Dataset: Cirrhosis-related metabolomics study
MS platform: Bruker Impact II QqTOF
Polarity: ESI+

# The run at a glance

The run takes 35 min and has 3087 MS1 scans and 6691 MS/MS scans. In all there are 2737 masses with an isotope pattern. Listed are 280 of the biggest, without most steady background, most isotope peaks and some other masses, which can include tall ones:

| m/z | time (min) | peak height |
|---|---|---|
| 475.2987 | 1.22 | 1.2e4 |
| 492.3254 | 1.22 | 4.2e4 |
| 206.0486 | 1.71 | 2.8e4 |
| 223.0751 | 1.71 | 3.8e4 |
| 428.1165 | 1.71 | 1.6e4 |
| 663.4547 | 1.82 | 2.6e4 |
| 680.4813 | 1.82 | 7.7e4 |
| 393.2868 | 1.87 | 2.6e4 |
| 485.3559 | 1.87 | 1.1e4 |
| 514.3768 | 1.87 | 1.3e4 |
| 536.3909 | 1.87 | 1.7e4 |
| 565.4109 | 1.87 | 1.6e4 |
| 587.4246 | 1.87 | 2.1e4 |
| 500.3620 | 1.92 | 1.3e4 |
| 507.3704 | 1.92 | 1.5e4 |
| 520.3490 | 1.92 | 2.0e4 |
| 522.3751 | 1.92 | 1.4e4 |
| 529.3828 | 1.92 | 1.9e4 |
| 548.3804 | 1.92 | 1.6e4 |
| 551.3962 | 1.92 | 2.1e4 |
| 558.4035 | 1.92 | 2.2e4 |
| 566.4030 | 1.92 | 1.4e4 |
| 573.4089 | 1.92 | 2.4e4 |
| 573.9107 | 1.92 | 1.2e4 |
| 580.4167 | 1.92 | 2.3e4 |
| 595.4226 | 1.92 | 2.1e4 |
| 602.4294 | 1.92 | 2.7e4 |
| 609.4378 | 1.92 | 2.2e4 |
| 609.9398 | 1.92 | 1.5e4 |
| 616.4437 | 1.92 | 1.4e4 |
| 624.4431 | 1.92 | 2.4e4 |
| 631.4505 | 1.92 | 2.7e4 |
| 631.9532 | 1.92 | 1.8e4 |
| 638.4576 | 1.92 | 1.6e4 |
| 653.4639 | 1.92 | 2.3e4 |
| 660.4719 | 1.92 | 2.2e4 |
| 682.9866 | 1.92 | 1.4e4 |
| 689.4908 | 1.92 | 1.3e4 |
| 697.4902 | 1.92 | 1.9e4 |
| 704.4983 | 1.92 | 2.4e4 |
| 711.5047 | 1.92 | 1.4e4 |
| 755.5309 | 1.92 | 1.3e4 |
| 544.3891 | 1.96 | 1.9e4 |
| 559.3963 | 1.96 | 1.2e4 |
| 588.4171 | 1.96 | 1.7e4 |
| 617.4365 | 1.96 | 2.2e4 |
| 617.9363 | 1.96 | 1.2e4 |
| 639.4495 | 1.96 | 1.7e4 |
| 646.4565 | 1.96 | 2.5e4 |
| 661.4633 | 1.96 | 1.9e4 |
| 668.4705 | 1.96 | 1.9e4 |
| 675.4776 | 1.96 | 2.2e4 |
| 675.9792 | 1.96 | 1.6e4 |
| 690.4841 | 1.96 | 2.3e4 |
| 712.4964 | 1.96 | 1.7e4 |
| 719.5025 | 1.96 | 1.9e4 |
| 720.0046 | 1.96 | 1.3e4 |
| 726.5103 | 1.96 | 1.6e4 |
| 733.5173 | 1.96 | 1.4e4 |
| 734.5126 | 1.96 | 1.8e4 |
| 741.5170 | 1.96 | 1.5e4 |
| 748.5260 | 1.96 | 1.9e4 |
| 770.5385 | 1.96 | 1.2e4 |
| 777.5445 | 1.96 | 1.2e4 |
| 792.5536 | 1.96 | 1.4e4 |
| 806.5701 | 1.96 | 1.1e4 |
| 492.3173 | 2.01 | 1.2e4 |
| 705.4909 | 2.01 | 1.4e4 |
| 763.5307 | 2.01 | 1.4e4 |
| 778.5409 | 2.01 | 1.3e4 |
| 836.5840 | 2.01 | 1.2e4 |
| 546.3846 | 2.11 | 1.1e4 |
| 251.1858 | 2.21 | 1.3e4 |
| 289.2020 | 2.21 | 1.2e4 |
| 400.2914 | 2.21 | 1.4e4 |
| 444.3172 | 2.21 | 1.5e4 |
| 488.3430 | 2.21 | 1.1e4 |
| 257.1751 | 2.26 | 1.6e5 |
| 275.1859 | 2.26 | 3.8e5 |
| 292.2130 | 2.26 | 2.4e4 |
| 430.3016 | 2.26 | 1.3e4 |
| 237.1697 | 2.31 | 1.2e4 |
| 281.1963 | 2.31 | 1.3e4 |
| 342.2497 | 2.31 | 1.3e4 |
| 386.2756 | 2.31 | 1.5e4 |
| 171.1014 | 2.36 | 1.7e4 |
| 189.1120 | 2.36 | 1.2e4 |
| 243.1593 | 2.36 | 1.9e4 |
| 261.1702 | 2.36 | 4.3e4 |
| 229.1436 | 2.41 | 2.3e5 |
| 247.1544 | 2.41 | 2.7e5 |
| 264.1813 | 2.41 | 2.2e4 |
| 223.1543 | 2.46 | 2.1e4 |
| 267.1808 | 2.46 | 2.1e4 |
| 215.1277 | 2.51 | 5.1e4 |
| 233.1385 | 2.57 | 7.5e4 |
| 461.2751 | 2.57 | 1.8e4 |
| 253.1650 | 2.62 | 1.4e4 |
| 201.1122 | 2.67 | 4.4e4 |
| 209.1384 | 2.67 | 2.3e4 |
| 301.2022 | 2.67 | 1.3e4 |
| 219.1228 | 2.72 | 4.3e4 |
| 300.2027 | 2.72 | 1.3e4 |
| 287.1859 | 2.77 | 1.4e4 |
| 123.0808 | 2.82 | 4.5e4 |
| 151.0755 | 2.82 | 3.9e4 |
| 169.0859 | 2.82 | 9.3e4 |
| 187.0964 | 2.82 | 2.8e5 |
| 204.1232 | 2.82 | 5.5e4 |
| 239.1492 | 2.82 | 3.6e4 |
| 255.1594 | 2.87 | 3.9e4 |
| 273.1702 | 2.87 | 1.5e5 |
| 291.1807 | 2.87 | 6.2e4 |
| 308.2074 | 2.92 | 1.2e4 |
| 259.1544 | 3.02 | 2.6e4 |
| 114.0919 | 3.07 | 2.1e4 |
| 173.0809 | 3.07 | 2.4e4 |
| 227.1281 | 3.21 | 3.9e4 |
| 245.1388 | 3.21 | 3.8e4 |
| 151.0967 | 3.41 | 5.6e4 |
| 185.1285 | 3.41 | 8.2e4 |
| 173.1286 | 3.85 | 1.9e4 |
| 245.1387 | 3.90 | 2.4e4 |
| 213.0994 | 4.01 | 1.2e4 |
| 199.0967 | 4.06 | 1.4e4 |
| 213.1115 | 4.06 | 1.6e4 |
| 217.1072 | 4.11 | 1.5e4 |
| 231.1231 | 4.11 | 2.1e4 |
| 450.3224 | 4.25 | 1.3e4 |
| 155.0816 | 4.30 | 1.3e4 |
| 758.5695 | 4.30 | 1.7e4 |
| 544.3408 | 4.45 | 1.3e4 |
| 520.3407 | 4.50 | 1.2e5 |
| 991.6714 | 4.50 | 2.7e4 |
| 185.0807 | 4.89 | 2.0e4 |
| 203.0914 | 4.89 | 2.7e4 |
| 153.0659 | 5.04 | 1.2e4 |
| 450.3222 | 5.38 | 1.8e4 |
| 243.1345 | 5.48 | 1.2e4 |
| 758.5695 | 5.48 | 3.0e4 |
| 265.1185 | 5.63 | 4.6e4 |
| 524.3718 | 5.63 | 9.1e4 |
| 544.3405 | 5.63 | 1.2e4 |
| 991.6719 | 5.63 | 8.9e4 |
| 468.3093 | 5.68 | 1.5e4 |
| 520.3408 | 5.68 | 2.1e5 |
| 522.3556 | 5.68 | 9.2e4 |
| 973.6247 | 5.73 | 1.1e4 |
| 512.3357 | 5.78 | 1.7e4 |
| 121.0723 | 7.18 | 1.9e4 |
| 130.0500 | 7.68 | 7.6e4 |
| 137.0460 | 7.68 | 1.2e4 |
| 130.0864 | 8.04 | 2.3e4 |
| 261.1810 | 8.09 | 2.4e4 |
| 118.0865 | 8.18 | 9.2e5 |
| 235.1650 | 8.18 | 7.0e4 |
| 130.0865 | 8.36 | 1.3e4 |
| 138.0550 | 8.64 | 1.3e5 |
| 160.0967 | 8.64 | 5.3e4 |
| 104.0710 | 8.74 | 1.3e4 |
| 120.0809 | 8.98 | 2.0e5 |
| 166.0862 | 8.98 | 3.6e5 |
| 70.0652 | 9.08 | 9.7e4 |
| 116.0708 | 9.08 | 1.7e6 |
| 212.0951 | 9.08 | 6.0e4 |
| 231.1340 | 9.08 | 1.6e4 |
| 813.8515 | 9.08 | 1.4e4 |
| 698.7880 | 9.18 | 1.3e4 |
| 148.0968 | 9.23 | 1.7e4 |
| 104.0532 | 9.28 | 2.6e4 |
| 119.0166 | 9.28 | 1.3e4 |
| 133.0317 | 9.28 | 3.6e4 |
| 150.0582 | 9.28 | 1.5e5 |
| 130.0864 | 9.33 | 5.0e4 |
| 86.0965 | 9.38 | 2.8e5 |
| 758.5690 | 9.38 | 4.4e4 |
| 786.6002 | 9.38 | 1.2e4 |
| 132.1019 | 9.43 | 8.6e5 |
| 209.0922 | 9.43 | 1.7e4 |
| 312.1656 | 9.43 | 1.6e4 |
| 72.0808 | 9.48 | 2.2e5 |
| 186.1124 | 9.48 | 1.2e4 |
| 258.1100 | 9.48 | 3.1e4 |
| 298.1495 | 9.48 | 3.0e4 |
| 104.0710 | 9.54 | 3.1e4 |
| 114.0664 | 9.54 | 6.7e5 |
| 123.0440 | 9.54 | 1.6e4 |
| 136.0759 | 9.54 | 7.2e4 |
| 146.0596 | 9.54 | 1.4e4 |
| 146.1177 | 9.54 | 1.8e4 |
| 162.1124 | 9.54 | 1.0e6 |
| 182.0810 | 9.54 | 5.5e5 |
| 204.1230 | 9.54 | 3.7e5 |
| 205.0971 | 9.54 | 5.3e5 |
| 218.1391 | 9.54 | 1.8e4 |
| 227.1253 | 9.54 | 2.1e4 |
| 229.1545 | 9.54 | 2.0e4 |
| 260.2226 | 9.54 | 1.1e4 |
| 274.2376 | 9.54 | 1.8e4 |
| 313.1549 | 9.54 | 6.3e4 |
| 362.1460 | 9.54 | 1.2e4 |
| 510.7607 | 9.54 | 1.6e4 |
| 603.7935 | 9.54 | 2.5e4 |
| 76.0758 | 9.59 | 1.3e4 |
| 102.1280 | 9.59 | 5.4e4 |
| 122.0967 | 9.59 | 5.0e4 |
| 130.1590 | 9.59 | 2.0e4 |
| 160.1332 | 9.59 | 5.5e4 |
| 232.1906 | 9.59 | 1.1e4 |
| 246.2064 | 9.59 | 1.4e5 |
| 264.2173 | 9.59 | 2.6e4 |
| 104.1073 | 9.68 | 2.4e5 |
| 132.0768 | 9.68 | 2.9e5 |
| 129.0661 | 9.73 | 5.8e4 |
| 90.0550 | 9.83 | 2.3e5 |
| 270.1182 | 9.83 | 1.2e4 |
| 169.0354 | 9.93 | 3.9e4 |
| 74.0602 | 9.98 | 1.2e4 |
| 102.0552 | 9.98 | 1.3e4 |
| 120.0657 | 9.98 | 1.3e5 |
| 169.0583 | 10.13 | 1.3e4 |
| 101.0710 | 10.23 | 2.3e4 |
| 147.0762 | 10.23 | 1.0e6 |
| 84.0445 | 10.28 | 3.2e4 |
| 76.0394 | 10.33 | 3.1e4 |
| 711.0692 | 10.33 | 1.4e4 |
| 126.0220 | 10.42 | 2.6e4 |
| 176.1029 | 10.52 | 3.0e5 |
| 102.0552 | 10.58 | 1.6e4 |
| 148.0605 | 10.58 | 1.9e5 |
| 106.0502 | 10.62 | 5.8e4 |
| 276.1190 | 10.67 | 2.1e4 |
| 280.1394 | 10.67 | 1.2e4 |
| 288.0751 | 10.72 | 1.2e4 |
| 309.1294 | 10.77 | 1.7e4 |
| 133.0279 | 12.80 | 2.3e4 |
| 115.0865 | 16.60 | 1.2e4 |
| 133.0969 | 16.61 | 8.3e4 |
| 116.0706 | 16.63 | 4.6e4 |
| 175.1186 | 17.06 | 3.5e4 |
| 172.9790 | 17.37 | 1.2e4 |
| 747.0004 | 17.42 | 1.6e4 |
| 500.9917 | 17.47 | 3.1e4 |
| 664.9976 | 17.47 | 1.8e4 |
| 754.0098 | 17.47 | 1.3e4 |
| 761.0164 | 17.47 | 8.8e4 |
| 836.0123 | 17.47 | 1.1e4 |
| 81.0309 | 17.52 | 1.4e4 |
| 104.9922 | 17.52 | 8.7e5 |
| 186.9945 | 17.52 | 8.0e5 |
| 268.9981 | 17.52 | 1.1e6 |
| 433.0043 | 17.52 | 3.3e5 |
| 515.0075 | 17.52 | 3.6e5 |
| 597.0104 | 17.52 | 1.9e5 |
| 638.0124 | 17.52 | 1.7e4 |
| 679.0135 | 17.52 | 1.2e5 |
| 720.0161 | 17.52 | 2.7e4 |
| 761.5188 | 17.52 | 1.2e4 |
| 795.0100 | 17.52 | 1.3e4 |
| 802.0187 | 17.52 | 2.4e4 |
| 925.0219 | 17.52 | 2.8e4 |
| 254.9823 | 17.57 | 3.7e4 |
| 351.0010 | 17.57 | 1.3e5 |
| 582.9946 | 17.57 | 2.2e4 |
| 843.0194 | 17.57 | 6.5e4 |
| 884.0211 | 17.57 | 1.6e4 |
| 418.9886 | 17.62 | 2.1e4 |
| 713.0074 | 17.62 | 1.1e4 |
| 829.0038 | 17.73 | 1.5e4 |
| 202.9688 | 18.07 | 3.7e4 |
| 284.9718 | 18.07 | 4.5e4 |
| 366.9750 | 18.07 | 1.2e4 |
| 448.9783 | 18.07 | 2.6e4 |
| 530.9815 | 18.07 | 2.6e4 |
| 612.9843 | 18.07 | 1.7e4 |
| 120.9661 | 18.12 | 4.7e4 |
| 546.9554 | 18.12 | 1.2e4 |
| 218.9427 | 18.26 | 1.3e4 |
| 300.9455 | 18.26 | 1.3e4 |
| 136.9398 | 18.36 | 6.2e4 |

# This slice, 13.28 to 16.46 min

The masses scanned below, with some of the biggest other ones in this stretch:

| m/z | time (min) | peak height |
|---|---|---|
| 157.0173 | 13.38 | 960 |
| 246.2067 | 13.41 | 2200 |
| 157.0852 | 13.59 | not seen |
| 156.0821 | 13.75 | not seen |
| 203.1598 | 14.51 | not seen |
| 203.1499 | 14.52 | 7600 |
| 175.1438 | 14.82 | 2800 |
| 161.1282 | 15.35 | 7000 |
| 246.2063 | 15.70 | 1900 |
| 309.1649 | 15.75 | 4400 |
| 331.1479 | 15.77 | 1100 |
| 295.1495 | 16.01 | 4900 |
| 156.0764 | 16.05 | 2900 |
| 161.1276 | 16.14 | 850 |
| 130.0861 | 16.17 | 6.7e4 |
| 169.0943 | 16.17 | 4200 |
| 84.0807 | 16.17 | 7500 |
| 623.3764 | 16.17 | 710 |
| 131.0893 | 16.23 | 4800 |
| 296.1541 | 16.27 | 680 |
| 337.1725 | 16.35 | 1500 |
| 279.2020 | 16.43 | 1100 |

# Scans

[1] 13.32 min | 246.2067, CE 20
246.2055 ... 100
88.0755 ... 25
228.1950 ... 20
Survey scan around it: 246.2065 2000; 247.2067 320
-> Ion formula C13H28NO3+; adduct and structure open.
Assigned peaks:
246.2055 precursor
228.1950 C13H26NO2+
88.0755 C4H10NO+
Structure candidates for C13H27NO3 [M+H]+, most likely first:
N,N-bis(2-hydroxyethyl)nonanamide, CCCCCCCCC(=O)N(CCO)CCO 12%
not listed 88%

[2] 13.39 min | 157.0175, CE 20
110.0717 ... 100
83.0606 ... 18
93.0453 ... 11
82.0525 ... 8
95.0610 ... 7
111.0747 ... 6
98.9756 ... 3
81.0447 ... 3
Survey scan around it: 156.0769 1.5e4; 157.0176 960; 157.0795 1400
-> No annotation. The spectrum may be mixed.

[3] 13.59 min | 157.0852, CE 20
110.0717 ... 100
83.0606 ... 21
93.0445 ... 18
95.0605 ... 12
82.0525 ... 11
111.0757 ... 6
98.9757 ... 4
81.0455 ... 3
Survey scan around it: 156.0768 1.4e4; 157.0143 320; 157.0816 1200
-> Precursor loses C2H5NO2 to 82.0525. By mass alone: 95.0605 C5H7N2+, 83.0606 C4H7N2+. Tentative formulas, best first: C8H13O3+ 0.13.

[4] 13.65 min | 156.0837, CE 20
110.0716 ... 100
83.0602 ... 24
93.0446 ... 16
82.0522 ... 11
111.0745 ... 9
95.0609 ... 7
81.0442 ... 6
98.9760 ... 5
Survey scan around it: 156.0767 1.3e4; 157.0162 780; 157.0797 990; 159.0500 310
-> Unknown.

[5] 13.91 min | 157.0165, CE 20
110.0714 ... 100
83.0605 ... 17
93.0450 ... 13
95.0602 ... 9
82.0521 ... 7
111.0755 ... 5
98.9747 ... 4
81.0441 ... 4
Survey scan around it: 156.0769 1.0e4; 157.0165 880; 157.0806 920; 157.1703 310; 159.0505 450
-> Unassigned. The spectrum may be mixed.

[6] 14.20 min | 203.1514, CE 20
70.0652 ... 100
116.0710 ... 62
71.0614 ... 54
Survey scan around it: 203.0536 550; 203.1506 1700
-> Likely formula C8H18N4O2 ([M+H]+, ion C8H19N4O2+).
Assigned peaks:
116.0710 C5H10NO2+
71.0614 C3H7N2+
70.0652 C4H8N+
Structure candidates for C8H18N4O2 [M+H]+, most likely first:
Symmetric dimethylarginine, CN=C(NC)NCCCC(N)C(=O)O 26%
C[N+](C)=C(N)NCCCC(N)C(=O)[O-] 6%
not listed 68%

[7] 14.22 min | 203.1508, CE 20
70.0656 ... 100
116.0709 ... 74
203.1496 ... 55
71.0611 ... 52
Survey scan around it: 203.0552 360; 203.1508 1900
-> Likely formula C8H18N4O2 ([M+H]+, ion C8H19N4O2+). Likely class: Carboxylic acids and derivatives.
Assigned peaks:
203.1496 precursor
116.0709 C5H10NO2+
71.0611 C3H7N2+
70.0656 C4H8N+
Structure candidates for C8H18N4O2 [M+H]+, most likely first:
Symmetric dimethylarginine, CN=C(NC)NCCCC(N)C(=O)O 26%
C[N+](C)=C(N)NCCCC(N)C(=O)[O-] 6%
not listed 68%

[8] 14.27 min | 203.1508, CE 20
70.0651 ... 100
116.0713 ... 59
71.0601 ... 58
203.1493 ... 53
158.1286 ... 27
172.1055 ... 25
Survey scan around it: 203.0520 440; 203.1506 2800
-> Likely formula C8H18N4O2 ([M+H]+, ion C8H19N4O2+). Likely class: Carboxylic acids and derivatives.
Assigned peaks:
203.1493 precursor
158.1286 C7H16N3O+
116.0713 C5H10NO2+
71.0601 C3H7N2+
70.0651 C4H8N+
Structure candidates for C8H18N4O2 [M+H]+, most likely first:
Symmetric dimethylarginine, CN=C(NC)NCCCC(N)C(=O)O 26%
C[N+](C)=C(N)NCCCC(N)C(=O)[O-] 6%
not listed 68%

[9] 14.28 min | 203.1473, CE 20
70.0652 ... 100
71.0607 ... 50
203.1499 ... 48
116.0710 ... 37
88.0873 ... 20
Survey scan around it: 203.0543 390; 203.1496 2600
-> Ion formula C8H19N4O2+; adduct and structure open.
Assigned peaks:
203.1499 precursor
116.0710 C5H10NO2+
88.0873 C3H10N3+
71.0607 C3H7N2+
70.0652 C4H8N+
Structure candidates for C8H18N4O2 [M+H]+, most likely first:
Symmetric dimethylarginine, CN=C(NC)NCCCC(N)C(=O)O 16%
N,N-dimethylarginine, [H]N=C(NCCCC(N)C(=O)O)N(C)C 5%
not listed 79%

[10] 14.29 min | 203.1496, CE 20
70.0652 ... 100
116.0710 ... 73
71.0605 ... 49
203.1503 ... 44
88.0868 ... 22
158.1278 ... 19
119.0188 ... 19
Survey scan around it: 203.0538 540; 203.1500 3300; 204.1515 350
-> Putatively Symmetric dimethylarginine (C8H18N4O2, [M+H]+): CN=C(NC)NCCCC(N)C(=O)O The isomer N,N-dimethylarginine (CN(C)C(=N)NCCCC(N)C(=O)O) fits about as well.
Assigned peaks:
203.1503 precursor
116.0710 C5H10NO2+
88.0868 C3H10N3+
71.0605 C3H7N2+
70.0652 C4H8N+

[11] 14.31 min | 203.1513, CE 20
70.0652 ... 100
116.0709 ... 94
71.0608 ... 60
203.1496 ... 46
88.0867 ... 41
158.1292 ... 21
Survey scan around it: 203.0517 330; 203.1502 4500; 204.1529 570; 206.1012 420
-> [M+H]+, C8H18N4O2, CN=C(NC)NCCCC(N)C(=O)O, Symmetric dimethylarginine [level 2] Ambiguous: N,N-dimethylarginine (CN(C)C(=N)NCCCC(N)C(=O)O) fits too.
Assigned peaks:
203.1496 precursor
158.1292 C7H16N3O+
116.0709 C5H10NO2+
88.0867 C3H10N3+
71.0608 C3H7N2+
70.0652 C4H8N+

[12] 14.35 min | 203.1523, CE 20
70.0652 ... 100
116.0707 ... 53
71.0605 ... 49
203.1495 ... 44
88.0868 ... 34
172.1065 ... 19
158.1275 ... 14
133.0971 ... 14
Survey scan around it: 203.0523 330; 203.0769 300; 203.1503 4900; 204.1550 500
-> Ion formula C8H19N4O2+; adduct and structure open.
Assigned peaks:
203.1495 precursor
133.0971 C5H13N2O2+
116.0707 C5H10NO2+
88.0868 C3H10N3+
71.0605 C3H7N2+
70.0652 C4H8N+
Structure candidates for C8H18N4O2 [M+H]+, most likely first:
Symmetric dimethylarginine, CN=C(NC)NCCCC(N)C(=O)O 16%
N,N-dimethylarginine, [H]N=C(NCCCC(N)C(=O)O)N(C)C 4%
not listed 80%

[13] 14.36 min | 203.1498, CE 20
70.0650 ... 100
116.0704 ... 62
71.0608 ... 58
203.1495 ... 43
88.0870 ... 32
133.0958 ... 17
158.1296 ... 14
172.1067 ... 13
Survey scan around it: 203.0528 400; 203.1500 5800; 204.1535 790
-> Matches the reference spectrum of Symmetric dimethylarginine. Formula C8H18N4O2, ion [M+H]+, structure CN=C(NC)NCCCC(N)C(=O)O. Alternative with the same formula: N,N-dimethylarginine (CN(C)C(=N)NCCCC(N)C(=O)O).
Assigned peaks:
203.1495 precursor
158.1296 C7H16N3O+
116.0704 C5H10NO2+
88.0870 C3H10N3+
71.0608 C3H7N2+
70.0650 C4H8N+

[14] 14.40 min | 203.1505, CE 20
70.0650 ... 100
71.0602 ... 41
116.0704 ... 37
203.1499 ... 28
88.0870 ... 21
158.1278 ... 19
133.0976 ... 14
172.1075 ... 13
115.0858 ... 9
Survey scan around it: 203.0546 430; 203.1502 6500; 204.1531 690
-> [M+H]+ of Symmetric dimethylarginine (C8H18N4O2); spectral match. CN=C(NC)NCCCC(N)C(=O)O.
Assigned peaks:
203.1499 precursor
172.1075 C7H14N3O2+
133.0976 C5H13N2O2+ from *NCCCC(N)C(=O)O
116.0704 C5H10NO2+ from *CCCC(N)C(=O)O
115.0858 C5H11N2O+
88.0870 C3H10N3+
71.0602 C3H7N2+
70.0650 C4H8N+

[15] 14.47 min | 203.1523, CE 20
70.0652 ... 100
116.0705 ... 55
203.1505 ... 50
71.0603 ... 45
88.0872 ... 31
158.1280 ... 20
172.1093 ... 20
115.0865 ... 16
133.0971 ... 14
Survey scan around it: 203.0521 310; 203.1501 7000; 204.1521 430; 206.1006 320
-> Ion formula C8H19N4O2+; adduct and structure open. Likely class: Carboxylic acids and derivatives.
Assigned peaks:
203.1505 precursor
172.1093 C7H14N3O2+
158.1280 C7H16N3O+
133.0971 C5H13N2O2+
116.0705 C5H10NO2+
115.0865 C5H11N2O+
88.0872 C3H10N3+
71.0603 C3H7N2+
70.0652 C4H8N+
Structure candidates for C8H18N4O2 [M+H]+, most likely first:
Symmetric dimethylarginine, CN=C(NC)NCCCC(N)C(=O)O 16%
N,N-dimethylarginine, [H]N=C(NCCCC(N)C(=O)O)N(C)C 4%
not listed 80%

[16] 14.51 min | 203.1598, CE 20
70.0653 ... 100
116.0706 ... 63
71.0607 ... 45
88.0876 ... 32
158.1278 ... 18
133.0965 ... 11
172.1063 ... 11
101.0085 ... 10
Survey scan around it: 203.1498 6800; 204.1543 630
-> By mass alone: 71.0607 C3H7N2+, 70.0653 C4H8N+.

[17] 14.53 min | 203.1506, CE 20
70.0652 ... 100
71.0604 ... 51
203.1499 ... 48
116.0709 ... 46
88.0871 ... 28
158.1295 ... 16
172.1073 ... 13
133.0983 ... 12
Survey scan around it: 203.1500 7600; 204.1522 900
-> Neutral formula C8H18N4O2 ([M+H]+); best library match Symmetric dimethylarginine, SMILES CN=C(NC)NCCCC(N)C(=O)O. The spectrum does not separate it from N,N-dimethylarginine (CN(C)C(=N)NCCCC(N)C(=O)O).
Assigned peaks:
203.1499 precursor
172.1073 C7H14N3O2+
158.1295 C7H16N3O+
133.0983 C5H13N2O2+
116.0709 C5H10NO2+
88.0871 C3H10N3+
71.0604 C3H7N2+
70.0652 C4H8N+

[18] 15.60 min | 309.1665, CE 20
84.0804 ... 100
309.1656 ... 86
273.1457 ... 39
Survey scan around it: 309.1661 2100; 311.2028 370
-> Ion formula C12H25N2O7+; adduct and structure open. A better scan would help confirm this.
Assigned peaks:
309.1656 precursor
273.1457 C12H21N2O5+
84.0804 C5H10N+
Structure candidates for C12H24N2O7 [M+H]+, most likely first:
fructosyl-lysine, NC(CCCCNCC(=O)C(O)C(O)C(O)CO)C(=O)O 27%
not listed 73%

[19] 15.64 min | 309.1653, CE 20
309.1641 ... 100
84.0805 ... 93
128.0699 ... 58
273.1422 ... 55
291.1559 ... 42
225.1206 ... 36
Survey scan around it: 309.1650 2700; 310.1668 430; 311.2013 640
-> Likely formula C12H24N2O7 ([M+H]+, ion C12H25N2O7+).
Assigned peaks:
309.1641 precursor
291.1559 C12H23N2O6+
128.0699 C6H10NO2+
84.0805 C5H10N+
Structure candidates for C12H24N2O7 [M+H]+, most likely first:
fructosyl-lysine, NC(CCCCNCC(=O)C(O)C(O)C(O)CO)C(=O)O 23%
Glucoselysine, NC(CCCCNC1C(O)OC(CO)C(O)C1O)C(=O)O 3%
NCCCCC(NCC1(O)OCC(O)C(O)C1O)C(=O)O 3%
not listed 71%

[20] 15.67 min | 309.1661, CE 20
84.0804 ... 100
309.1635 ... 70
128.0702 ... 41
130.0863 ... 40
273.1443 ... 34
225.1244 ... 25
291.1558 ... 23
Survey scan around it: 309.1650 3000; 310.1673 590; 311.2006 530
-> Formula C12H24N2O7, ion [M+H]+. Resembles fructosyl-lysine (NC(CCCCNCC(=O)C(O)C(O)C(O)CO)C(=O)O) but not peak for peak; possibly an isomer.
Assigned peaks:
309.1635 precursor
291.1558 C12H23N2O6+
273.1443 C12H21N2O5+
225.1244 C11H17N2O3+
130.0863 C6H12NO2+
128.0702 C6H10NO2+
84.0804 C5H10N+

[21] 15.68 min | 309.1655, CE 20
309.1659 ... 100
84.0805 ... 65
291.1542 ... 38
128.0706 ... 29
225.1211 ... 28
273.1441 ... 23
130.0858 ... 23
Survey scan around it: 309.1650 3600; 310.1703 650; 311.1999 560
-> Level 3: C12H24N2O7 | [M+H]+ | fructosyl-lysine or isomer | NC(CCCCNCC(=O)C(O)C(O)C(O)CO)C(=O)O.
Assigned peaks:
309.1659 precursor
291.1542 C12H23N2O6+
273.1441 C12H21N2O5+
130.0858 C6H12NO2+
128.0706 C6H10NO2+
84.0805 C5H10N+

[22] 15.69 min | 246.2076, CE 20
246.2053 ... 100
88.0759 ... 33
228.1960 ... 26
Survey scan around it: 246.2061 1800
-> Ion formula C13H28NO3+; adduct and structure open.
Assigned peaks:
246.2053 precursor
228.1960 C13H26NO2+
88.0759 C4H10NO+
Structure candidates for C13H27NO3 [M+H]+, most likely first:
N,N-bis(2-hydroxyethyl)nonanamide, CCCCCCCCC(=O)N(CCO)CCO 12%
not listed 88%

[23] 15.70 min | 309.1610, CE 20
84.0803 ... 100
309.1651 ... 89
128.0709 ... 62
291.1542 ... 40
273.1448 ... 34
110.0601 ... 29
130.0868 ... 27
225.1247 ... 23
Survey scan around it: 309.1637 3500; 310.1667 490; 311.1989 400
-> Tentative formulas, best first: C16H25N2O2S+ 0.57. Top candidate: [M+H]+ of C16H24N2O2S. If C16H25N2O2S+: fragments: 291.1542 C16H23N2OS+, 273.1448 C16H21N2S+, 130.0868 C6H12NO2+, 128.0709 C6H10NO2+, 110.0601 C6H8NO+, 84.0803 C5H10N+.

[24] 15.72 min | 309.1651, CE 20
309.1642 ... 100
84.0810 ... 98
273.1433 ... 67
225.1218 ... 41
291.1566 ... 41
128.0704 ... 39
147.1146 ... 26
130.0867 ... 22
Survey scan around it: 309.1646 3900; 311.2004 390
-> Formula C12H24N2O7, ion [M+H]+. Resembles fructosyl-lysine (NC(CCCCNCC(=O)C(O)C(O)C(O)CO)C(=O)O) but not peak for peak; possibly an isomer.
Assigned peaks:
309.1642 precursor
291.1566 C12H23N2O6+
273.1433 C12H21N2O5+
130.0867 C6H12NO2+
128.0704 C6H10NO2+
84.0810 C5H10N+

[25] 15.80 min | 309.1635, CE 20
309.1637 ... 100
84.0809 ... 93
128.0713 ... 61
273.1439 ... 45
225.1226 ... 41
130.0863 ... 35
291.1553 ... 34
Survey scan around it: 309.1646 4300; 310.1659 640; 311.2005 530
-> [M+H]+ of C12H24N2O7. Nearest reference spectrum fructosyl-lysine, NC(CCCCNCC(=O)C(O)C(O)C(O)CO)C(=O)O; the fit is partial, so an isomer is as likely.
Assigned peaks:
309.1637 precursor
291.1553 C12H23N2O6+
273.1439 C12H21N2O5+
225.1226 C11H17N2O3+
130.0863 C6H12NO2+
128.0713 C6H10NO2+
84.0809 C5H10N+

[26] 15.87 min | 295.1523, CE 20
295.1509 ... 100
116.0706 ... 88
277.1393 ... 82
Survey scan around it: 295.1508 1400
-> Likely formula C11H22N2O7 ([M+H]+, ion C11H23N2O7+). A better scan would help confirm this.
Assigned peaks:
295.1509 precursor
277.1393 C11H21N2O6+
116.0706 C5H10NO2+

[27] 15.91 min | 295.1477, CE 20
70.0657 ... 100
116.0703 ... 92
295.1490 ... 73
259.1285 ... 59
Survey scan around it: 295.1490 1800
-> Likely formula C11H22N2O7 ([M+H]+, ion C11H23N2O7+).
Assigned peaks:
295.1490 precursor
259.1285 C11H19N2O5+
116.0703 C5H10NO2+
70.0657 C4H8N+
Structure candidates for C11H22N2O7 [M+H]+, most likely first:
NC(CCCNCC1(O)OCC(O)C(O)C1O)C(=O)O 7%
NC(CCCNCC1(O)OC(CO)C(O)C1O)C(=O)O (in silico) 3%
NC(CCCNCC(=O)C(O)C(O)C(O)CO)C(=O)O (in silico) 3%
not listed 87%

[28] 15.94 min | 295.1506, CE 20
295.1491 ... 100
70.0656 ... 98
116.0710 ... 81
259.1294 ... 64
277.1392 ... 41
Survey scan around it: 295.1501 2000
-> Likely formula C11H22N2O7 ([M+H]+, ion C11H23N2O7+).
Assigned peaks:
295.1491 precursor
277.1392 C11H21N2O6+
259.1294 C11H19N2O5+
116.0710 C5H10NO2+
70.0656 C4H8N+
Structure candidates for C11H22N2O7 [M+H]+, most likely first:
NC(CCCNCC1(O)OCC(O)C(O)C1O)C(=O)O 7%
NC(CCCNCC1(O)OC(CO)C(O)C1O)C(=O)O (in silico) 3%
NC(CCCNCC(=O)C(O)C(O)C(O)CO)C(=O)O (in silico) 3%
not listed 87%

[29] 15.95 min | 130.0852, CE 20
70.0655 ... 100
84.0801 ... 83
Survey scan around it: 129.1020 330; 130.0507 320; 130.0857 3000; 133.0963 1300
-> Likely formula C6H11NO2 ([M+H]+, ion C6H12NO2+).
Assigned peaks:
84.0801 C5H10N+
70.0655 C4H8N+

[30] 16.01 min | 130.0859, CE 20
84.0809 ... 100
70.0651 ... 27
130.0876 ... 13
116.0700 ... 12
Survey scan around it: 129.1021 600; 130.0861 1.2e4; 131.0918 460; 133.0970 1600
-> Ion formula C6H12NO2+; adduct and structure open. Likely class: Carboxylic acids and derivatives.
Assigned peaks:
130.0876 precursor
116.0700 C5H10NO2+
84.0809 C5H10N+
70.0651 C4H8N+

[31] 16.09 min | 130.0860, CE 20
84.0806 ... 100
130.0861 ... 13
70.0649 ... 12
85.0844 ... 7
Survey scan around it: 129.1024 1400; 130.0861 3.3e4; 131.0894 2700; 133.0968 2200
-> Likely formula C6H11NO2 ([M+H]+, ion C6H12NO2+).
Assigned peaks:
130.0861 precursor
84.0806 C5H10N+
70.0649 C4H8N+

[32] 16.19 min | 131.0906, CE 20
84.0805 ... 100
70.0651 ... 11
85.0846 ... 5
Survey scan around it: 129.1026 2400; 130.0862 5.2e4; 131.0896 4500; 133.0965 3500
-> Likely formula C6H11NO2 ([M+H]+, ion C6H12NO2+). What was isolated is the M+1 isotope of that ion.

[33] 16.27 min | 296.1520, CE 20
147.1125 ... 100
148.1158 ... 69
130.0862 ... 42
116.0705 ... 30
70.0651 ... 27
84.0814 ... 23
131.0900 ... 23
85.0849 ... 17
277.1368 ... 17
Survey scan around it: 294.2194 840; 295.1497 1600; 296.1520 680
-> By mass alone: 116.0705 C5H10NO2+, 84.0814 C5H10N+, 70.0651 C4H8N+.

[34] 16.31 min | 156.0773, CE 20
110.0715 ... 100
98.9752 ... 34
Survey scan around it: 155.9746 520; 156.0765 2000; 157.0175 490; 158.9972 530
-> [M+H]+ of C6H9N3O2, probably histidine, NC(Cc1c[nH]cn1)C(=O)O. A better scan would help confirm this.
Assigned peaks:
110.0715 C5H8N3+ histidine immonium
Structure candidates for C6H9N3O2 [M+H]+, most likely first:
histidine, NC(Cc1c[nH]cn1)C(=O)O 89%
not listed 11%

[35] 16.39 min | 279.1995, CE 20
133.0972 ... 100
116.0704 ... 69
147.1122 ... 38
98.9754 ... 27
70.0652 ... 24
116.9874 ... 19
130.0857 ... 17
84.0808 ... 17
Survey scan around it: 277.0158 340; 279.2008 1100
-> By mass alone: 70.0652 C4H8N+.

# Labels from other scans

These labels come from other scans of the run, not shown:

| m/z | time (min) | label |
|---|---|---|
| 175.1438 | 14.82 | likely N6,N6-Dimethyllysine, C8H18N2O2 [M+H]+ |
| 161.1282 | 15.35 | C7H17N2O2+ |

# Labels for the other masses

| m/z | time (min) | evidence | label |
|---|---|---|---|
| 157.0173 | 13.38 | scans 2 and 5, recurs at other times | no label (perhaps background, or a peak's tail) |
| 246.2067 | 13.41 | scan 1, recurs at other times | C13H28NO3+ (perhaps background, or a peak's tail) |
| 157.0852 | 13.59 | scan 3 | no label |
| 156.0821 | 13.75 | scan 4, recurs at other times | no label (perhaps background, or a peak's tail) |
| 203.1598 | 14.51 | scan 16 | no label |
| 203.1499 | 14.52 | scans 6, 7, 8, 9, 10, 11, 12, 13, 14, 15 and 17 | putatively Symmetric dimethylarginine or an isomer, C8H18N4O2 [M+H]+ |
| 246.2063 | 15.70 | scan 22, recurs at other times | C13H28NO3+ (perhaps background, or a peak's tail) |
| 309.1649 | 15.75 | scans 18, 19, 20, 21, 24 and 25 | tentatively fructosyl-lysine or an isomer, C12H24N2O7 [M+H]+ |
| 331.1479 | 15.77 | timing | probably [M+Na]+ of the molecule that gives 309.1649 (tentatively fructosyl-lysine or an isomer) |
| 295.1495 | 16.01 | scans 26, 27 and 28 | probably C11H22N2O7 [M+H]+ |
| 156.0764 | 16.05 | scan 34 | likely histidine, C6H9N3O2 [M+H]+ |
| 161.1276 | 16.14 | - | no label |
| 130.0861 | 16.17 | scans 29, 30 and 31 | probably C6H11NO2 [M+H]+ |
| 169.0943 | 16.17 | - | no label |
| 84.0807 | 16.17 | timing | probably an in-source fragment of the molecule that gives 130.0861 (C6H11NO2) |
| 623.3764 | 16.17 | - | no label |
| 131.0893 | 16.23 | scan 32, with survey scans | probably an isotope peak of 130.0861 |
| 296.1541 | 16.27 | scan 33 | no label |
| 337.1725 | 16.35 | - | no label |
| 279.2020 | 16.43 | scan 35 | no label |

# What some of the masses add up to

- At 15.75 min, 2 masses probably come from one molecule, tentatively fructosyl-lysine or an isomer (C12H24N2O7): 309.1649 [M+H]+ and 331.1479 [M+Na]+.
- At 16.17 min, 2 masses probably come from one molecule, C6H11NO2: 130.0861 [M+H]+ and 84.0807 fragment.